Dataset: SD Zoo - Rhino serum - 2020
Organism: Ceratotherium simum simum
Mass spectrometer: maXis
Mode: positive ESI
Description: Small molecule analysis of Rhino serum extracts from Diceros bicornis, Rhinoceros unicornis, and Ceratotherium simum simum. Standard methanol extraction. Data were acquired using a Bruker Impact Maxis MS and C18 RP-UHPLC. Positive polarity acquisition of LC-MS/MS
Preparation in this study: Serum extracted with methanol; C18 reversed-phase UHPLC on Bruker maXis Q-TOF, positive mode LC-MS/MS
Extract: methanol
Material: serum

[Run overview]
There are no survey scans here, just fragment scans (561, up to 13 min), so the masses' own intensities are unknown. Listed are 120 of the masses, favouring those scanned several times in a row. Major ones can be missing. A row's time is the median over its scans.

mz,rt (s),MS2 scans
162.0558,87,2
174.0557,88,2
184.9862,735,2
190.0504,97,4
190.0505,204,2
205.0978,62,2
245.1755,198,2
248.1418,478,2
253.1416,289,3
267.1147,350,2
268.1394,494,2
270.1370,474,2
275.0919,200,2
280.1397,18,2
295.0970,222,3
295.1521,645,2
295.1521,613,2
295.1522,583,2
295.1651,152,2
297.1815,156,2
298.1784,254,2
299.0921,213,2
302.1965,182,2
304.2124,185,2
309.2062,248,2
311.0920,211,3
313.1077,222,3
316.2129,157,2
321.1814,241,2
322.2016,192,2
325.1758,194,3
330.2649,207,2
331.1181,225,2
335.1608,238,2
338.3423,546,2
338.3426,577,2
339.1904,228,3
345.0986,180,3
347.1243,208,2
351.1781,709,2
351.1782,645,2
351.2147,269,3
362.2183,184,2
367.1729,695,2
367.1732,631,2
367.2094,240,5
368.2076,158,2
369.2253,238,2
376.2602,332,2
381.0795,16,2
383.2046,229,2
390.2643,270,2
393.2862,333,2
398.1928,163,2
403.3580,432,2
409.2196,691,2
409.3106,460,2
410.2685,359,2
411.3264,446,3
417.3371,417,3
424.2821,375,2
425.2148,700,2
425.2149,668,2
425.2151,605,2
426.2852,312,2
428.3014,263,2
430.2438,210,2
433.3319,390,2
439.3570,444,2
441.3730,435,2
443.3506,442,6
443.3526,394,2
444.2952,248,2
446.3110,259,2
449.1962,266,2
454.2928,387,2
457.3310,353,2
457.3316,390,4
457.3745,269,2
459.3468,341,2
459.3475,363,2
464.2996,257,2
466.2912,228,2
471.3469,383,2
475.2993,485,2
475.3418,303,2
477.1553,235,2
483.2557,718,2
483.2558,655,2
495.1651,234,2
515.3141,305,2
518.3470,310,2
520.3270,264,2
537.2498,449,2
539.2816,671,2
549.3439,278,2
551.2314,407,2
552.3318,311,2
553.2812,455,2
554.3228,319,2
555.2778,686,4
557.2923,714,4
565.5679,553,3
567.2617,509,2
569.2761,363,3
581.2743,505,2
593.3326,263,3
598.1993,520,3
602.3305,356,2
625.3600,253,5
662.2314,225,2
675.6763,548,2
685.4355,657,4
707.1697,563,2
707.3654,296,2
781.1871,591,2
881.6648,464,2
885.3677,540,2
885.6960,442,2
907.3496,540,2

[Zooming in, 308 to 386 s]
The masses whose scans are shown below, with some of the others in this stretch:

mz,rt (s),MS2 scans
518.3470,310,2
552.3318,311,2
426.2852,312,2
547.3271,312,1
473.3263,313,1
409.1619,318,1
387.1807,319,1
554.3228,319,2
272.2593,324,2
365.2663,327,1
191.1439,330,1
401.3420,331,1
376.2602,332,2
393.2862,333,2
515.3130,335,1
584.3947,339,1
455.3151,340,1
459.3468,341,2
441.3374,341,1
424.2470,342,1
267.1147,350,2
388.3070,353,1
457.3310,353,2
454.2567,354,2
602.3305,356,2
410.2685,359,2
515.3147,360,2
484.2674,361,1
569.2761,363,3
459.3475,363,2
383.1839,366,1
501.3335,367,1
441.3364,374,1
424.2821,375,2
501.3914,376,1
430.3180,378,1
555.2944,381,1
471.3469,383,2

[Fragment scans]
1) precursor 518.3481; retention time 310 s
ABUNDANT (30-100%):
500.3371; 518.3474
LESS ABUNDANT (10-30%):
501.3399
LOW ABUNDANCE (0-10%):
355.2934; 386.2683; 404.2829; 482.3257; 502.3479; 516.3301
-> Ion formula probably C30H48NO6+. This scan alone may not settle the call.

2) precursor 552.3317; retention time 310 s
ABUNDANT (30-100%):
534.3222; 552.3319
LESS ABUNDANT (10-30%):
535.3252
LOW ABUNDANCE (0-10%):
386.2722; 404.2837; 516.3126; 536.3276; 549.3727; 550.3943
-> Ion formula probably C33H46NO6+.
Peak formulas, by exact mass:
552.3319 precursor
534.3222 C33H44NO5+ loss of H2O
516.3126 C33H42NO4+ loss of 2 H2O
404.2837 C24H38NO4+
386.2722 C24H36NO3+

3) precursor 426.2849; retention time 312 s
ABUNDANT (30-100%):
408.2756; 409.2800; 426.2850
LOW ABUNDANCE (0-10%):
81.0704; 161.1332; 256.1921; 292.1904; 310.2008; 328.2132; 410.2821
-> The ion is C23H40NO6+. This scan alone may not settle the call.
Chance of each structure for C23H39NO6 [M+H]+:
Prostaglandin E2 serinol amide, CCCCCC(O)C=CC1C(O)CC(=O)C1CC=CCCCC(=O)NC(CO)CO 0.11
not listed 0.89
Peak formulas, by exact mass:
426.2850 precursor
408.2756 C23H38NO5+ loss of H2O
328.2132 C17H30NO5+ loss of C6H10O
256.1921 C14H26NO3+
161.1332 C12H17+
81.0704 C6H9+

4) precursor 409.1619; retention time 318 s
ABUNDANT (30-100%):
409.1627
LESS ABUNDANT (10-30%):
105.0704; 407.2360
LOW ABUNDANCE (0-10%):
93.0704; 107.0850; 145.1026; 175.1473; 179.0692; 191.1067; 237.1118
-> The ion is C22H26NaO6+. Another ion of the same compound would help confirm this.

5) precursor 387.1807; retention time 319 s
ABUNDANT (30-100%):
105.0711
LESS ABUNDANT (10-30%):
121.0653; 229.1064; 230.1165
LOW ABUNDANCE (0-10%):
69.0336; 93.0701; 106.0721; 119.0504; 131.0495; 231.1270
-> Likely formula C22H26O6 ([M+H]+, ion C22H27O6+).
Chance of each structure for C22H26O6 [M+H]+:
Cc1ccc(C2OC3COC(c4ccc(C)cc4)OC3C(C(O)CO)O2)cc1 0.51
Cc1ccc(C2OCC(C3OC(c4ccc(C)cc4)OC3C(O)CO)O2)cc1 0.05
Cc1ccc(C2OCC(C(O)C(O)C3COC(c4ccc(C)cc4)O3)O2)cc1 0.04
not listed 0.40
Peak formulas, by exact mass:
131.0495 C9H7O+
121.0653 C8H9O+
119.0504 C8H7O+
105.0711 C8H9+
93.0701 C7H9+
69.0336 C4H5O+

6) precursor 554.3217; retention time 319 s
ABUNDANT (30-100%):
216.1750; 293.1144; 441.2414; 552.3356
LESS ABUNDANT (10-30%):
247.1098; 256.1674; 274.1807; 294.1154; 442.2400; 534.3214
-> Unknown.

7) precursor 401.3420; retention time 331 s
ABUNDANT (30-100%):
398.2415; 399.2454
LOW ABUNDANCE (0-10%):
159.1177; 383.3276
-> Ion formula probably C27H45O2+. Some main peaks are unassigned, so the spectrum may be mixed.

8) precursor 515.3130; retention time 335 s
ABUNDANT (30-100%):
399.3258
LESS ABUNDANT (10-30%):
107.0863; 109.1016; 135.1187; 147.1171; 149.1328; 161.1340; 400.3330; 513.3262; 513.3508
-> Fragments with one fitting formula: 161.1340 C12H17+, 149.1328 C11H17+, 147.1171 C11H15+, 109.1016 C8H13+, 107.0863 C8H11+.

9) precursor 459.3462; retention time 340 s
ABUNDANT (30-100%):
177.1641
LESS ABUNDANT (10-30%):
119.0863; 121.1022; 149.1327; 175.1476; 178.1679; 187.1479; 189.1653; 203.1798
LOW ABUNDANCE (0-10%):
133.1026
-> Likely formula C29H46O4 ([M+H]+, ion C29H47O4+). Likely class: Prenol lipids.
Peak formulas, by exact mass:
203.1798 C15H23+
189.1653 C14H21+
177.1641 C13H21+
149.1327 C11H17+
133.1026 C10H13+
121.1022 C9H13+
119.0863 C9H11+

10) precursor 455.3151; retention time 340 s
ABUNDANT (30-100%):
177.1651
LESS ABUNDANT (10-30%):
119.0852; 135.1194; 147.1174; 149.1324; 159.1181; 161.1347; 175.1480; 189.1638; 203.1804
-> The ion is C29H43O4+.
Peak formulas, by exact mass:
203.1804 C15H23+
177.1651 C13H21+
159.1181 C12H15+
149.1324 C11H17+
147.1174 C11H15+

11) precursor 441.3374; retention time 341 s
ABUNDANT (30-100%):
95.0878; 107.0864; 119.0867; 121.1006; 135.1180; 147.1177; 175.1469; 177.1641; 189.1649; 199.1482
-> Elutes with scan 9, and together they fit one molecule, C29H46O4, as [M+H]+ there and [M+H-H2O]+ here. So this ion is probably C29H45O3+.
Peak formulas, by exact mass:
199.1482 C15H19+
189.1649 C14H21+
177.1641 C13H21+
147.1177 C11H15+
135.1180 C10H15+
119.0867 C9H11+
107.0864 C8H11+

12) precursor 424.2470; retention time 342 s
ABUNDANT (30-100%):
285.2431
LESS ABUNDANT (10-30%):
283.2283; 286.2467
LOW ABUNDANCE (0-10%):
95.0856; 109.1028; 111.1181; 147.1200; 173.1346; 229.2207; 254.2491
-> Neutral losses: C2H8NO4P to 283.2283. Fragments with one fitting formula: 111.1181 C8H15+, 95.0856 C7H11+.

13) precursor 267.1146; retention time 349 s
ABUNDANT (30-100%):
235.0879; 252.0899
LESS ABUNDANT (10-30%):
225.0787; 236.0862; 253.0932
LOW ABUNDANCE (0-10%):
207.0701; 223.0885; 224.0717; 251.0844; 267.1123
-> Reads as metal adduct ion.

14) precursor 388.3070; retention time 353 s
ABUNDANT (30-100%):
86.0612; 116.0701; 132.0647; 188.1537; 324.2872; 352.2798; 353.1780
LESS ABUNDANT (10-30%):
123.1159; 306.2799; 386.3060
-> Likely formula C21H41NO5 ([M+H]+, ion C21H42NO5+).

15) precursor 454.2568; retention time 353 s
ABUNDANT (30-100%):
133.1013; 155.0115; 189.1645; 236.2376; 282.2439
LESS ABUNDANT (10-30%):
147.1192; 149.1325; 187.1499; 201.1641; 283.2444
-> Likely formula C20H40NO8P ([M+H]+, ion C20H41NO8P+). This scan alone may not settle the call.
Peak formulas, by exact mass:
282.2439 C17H32NO2+
236.2376 C16H30N+
201.1641 C15H21+
189.1645 C14H21+
187.1499 C14H19+
155.0115 C3H8O5P+
149.1325 C11H17+
133.1013 C10H13+

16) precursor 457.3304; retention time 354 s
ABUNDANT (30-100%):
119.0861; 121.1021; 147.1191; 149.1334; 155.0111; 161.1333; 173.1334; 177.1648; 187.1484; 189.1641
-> The ion is C29H45O4+.
Peak formulas, by exact mass:
189.1641 C14H21+
187.1484 C14H19+
177.1648 C13H21+
173.1334 C13H17+
161.1333 C12H17+
149.1334 C11H17+
121.1021 C9H13+
119.0861 C9H11+

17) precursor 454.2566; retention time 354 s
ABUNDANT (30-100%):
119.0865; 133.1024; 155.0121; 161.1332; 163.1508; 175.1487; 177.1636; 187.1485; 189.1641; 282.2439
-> Likely formula C20H40NO8P ([M+H]+, ion C20H41NO8P+). This scan alone may not settle the call.
Peak formulas, by exact mass:
282.2439 C17H32NO2+
189.1641 C14H21+
187.1485 C14H19+
175.1487 C13H19+
161.1332 C12H17+
155.0121 C3H8O5P+
133.1024 C10H13+
119.0865 C9H11+

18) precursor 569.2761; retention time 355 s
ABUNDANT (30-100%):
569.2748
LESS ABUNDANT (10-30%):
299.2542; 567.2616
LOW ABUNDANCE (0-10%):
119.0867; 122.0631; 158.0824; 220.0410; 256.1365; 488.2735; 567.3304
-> Fragments with one fitting formula: 158.0824 C7H12NO3+, 119.0867 C9H11+.

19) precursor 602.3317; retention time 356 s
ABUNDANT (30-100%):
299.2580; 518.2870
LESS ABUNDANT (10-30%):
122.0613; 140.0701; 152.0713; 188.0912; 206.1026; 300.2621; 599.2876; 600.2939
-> Fragments with one fitting formula: 122.0613 C7H8NO+.

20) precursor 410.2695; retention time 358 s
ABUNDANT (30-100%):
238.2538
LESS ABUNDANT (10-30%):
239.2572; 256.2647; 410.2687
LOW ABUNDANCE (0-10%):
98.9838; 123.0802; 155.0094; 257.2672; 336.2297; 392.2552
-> Ion formula probably C19H41NO6P+. This scan alone may not settle the call.
Peak formulas, by exact mass:
410.2687 precursor
256.2647 C16H34NO+
238.2538 C16H32N+
98.9838 H4O4P+

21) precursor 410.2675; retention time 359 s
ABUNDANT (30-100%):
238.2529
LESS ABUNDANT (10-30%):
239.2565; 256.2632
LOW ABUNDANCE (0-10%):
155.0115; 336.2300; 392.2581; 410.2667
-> Ion formula probably C19H41NO6P+. This scan alone may not settle the call.

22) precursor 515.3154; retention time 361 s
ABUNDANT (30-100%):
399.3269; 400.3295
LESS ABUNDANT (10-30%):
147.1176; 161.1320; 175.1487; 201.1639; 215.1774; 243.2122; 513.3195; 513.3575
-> Fragments with one fitting formula: 147.1176 C11H15+.

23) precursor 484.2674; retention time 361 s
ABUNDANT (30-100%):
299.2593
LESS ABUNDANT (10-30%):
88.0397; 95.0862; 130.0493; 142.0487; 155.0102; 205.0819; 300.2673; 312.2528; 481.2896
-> Likely the lipid LPS 15:0 (C21H42NO9P, [M+H]+).
Peak formulas, by exact mass:
299.2593 C18H35O3+
95.0862 C7H11+
88.0397 C3H6NO2+

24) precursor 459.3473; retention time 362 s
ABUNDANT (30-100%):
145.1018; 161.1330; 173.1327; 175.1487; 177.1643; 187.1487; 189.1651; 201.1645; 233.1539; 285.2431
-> Likely formula C29H46O4 ([M+H]+, ion C29H47O4+). Likely class: Prenol lipids.
Peak formulas, by exact mass:
285.2431 C17H33O3+
233.1539 C15H21O2+
201.1645 C15H21+
189.1651 C14H21+
187.1487 C14H19+
177.1643 C13H21+
175.1487 C13H19+
173.1327 C13H17+
161.1330 C12H17+
145.1018 C11H13+

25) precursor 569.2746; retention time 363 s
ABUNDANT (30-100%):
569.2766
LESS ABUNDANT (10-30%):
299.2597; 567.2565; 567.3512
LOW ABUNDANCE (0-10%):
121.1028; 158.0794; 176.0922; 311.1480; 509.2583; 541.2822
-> Neutral losses: CO to 541.2822. Fragments with one fitting formula: 121.1028 C9H13+.

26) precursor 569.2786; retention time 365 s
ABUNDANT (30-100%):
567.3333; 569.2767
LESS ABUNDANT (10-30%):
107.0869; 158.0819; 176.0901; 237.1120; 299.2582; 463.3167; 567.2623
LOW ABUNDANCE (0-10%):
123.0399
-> Fragments with one fitting formula: 107.0869 C8H11+.

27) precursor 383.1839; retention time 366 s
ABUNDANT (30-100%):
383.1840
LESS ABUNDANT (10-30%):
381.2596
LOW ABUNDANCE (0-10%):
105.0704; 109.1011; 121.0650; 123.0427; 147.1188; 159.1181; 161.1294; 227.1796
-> Ion formula probably C21H28NaO5+.
Chance of each structure for C21H28O5 [M+Na]+:
CC(C)=CCCC(C)=CCCC(CC(=O)c1cc(O)ccc1O)C(=O)O 0.10
Trichobreol A, CC=CC=CC(=O)OC1C(O)C2OC3C=C(C)CCC3(C)C1(C)C21CO1 0.06
not listed 0.84
Peak formulas, by exact mass:
383.1840 precursor
159.1181 C12H15+
123.0427 C5H8NaO2+
121.0650 C8H9O+
109.1011 C8H13+
105.0704 C8H9+

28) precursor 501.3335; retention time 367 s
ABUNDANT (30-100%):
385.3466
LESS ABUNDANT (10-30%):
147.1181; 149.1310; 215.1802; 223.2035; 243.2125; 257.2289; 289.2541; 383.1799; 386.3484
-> Ion formula probably C27H50O6P+. Some main peaks are unassigned, so the spectrum may be mixed.

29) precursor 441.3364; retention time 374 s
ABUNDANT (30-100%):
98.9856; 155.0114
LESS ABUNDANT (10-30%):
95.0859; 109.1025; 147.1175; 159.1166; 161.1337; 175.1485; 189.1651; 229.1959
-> The ion is C29H45O3+. This scan alone may not settle the call.
Chance of each structure for C29H44O3 [M+H]+:
Akebonic Acid, C=C1CCC2(C(=O)O)CCC3(C)C(=CCC4C5(C)CCC(O)C(C)(C)C5CCC43C)C2C1 0.10
not listed 0.90
Peak formulas, by exact mass:
229.1959 C17H25+
189.1651 C14H21+
175.1485 C13H19+
161.1337 C12H17+
147.1175 C11H15+
109.1025 C8H13+
95.0859 C7H11+

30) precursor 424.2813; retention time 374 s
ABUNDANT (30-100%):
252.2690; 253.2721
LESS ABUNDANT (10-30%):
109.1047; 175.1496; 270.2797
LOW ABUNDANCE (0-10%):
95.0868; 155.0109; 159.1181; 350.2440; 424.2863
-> Likely the lipid LPE O-15:1 (C20H42NO6P, [M+H]+). This scan alone may not settle the call.
Peak formulas, by exact mass:
424.2863 precursor
270.2797 C17H36NO+
252.2690 C17H34N+
175.1496 C13H19+
159.1181 C12H15+
155.0109 C3H8O5P+
95.0868 C7H11+

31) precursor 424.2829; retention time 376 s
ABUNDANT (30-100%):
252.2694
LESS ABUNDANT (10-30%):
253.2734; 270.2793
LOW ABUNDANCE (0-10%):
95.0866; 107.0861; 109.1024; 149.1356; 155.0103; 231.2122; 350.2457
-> Tentatively the lipid LPE O-15:1 (C20H42NO6P, [M+H]+).
Peak formulas, by exact mass:
350.2457 C17H37NO4P+ loss of C3H6O2
270.2793 C17H36NO+
252.2694 C17H34N+
231.2122 C17H27+
109.1024 C8H13+
107.0861 C8H11+
95.0866 C7H11+

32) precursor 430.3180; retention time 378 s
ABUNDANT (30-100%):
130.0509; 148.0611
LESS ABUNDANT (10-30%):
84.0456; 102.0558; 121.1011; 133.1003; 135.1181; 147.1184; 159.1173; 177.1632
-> The ion is C23H44NO6+.
Peak formulas, by exact mass:
159.1173 C12H15+
148.0611 C5H10NO4+
147.1184 C11H15+
135.1181 C10H15+
130.0509 C5H8NO3+
121.1011 C9H13+
102.0558 C4H8NO2+
84.0456 C4H6NO+

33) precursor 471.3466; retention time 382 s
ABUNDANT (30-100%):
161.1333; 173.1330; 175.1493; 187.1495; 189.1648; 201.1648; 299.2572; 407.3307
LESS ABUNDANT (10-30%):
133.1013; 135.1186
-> Likely formula C30H46O4 ([M+H]+, ion C30H47O4+). Likely class: Prenol lipids.
Chance of each structure:
CC1(C)CCC2(C(=O)O)CCC3(C)C(=CCC4C5(C)CCC(=O)C(C)(CO)C5CCC43C)C2C1 as [M+H]+ 0.07
C=C(C)C1CCC2(C(=O)O)CCC3(C)C(CCC4C5(C)CCC(=O)C(C)(C)C5C(O)CC43C)C12 as [M+H]+ 0.07
Asiatic Acid, CC1CCC2(C(=O)O)CCC3(C)C(=CCC4C5(C)CC(O)C(O)C(C)(CO)C5CCC43C)C2C1C as [M+H-H2O]+ 0.03
not listed 0.83
Peak formulas, by exact mass:
201.1648 C15H21+
189.1648 C14H21+
187.1495 C14H19+
175.1493 C13H19+
173.1330 C13H17+
161.1333 C12H17+
135.1186 C10H15+
133.1013 C10H13+

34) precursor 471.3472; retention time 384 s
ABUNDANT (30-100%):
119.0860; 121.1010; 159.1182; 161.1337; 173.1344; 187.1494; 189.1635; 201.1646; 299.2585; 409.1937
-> Ion formula probably C30H47O4+.

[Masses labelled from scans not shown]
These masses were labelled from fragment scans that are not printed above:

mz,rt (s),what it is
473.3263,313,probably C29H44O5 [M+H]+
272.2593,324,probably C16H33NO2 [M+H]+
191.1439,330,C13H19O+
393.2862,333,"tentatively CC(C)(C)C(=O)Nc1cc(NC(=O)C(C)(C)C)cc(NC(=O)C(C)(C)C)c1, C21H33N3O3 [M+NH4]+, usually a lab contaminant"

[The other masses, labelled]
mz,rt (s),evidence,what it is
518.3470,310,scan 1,tentatively C30H48NO6+
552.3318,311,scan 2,tentatively C33H46NO6+
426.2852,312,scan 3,probably C23H40NO6+
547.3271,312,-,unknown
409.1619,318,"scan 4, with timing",probably [M+Na]+ of the molecule that gives 387.1807 (C22H26O6)
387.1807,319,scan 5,probably C22H26O6 [M+H]+
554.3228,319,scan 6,unknown
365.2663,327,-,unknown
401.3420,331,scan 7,tentatively C27H45O2+ (the spectrum may be mixed)
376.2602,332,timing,"probably [M+H]+ of the molecule that gives 393.2862 (C21H33N3O3), usually a lab contaminant"
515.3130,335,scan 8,unknown
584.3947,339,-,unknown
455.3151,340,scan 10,C29H43O4+
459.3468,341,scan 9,probably C29H46O4 [M+H]+
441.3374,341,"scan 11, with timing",probably [M+H-H2O]+ of the molecule that gives 459.3468 (C29H46O4)
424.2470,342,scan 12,unknown
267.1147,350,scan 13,probably a metal adduct ion
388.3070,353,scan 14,probably C21H41NO5 [M+H]+
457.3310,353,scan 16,C29H45O4+
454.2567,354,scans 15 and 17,probably C20H40NO8P [M+H]+
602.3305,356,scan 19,unknown
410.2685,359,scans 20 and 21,tentatively C19H41NO6P+
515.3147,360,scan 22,unknown
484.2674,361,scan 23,"likely LPS 15:0, C21H42NO9P [M+H]+"
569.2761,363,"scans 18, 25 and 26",unknown
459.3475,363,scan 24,probably C29H46O4 [M+H]+
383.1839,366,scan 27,tentatively C21H28NaO5+
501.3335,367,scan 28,tentatively C27H50O6P+ (the spectrum may be mixed)
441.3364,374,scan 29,probably C29H45O3+
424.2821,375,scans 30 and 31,"likely LPE O-15:1, C20H42NO6P [M+H]+"
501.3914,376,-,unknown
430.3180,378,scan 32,C23H44NO6+
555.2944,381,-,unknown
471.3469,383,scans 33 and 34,probably C30H46O4 [M+H]+

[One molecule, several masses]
- At 319 s, 2 masses probably come from one molecule, C22H26O6: 387.1807 [M+H]+ and 409.1619 [M+Na]+.
- At 333 s, 2 masses probably come from one molecule, tentatively CC(C)(C)C(=O)Nc1cc(NC(=O)C(C)(C)C)cc(NC(=O)C(C)(C)C)c1 (C21H33N3O3), usually a lab contaminant: 393.2862 [M+NH4]+ and 376.2602 [M+H]+.
- At 341 s, 2 masses probably come from one molecule, C29H46O4: 459.3468 [M+H]+ and 441.3374 [M+H-H2O]+.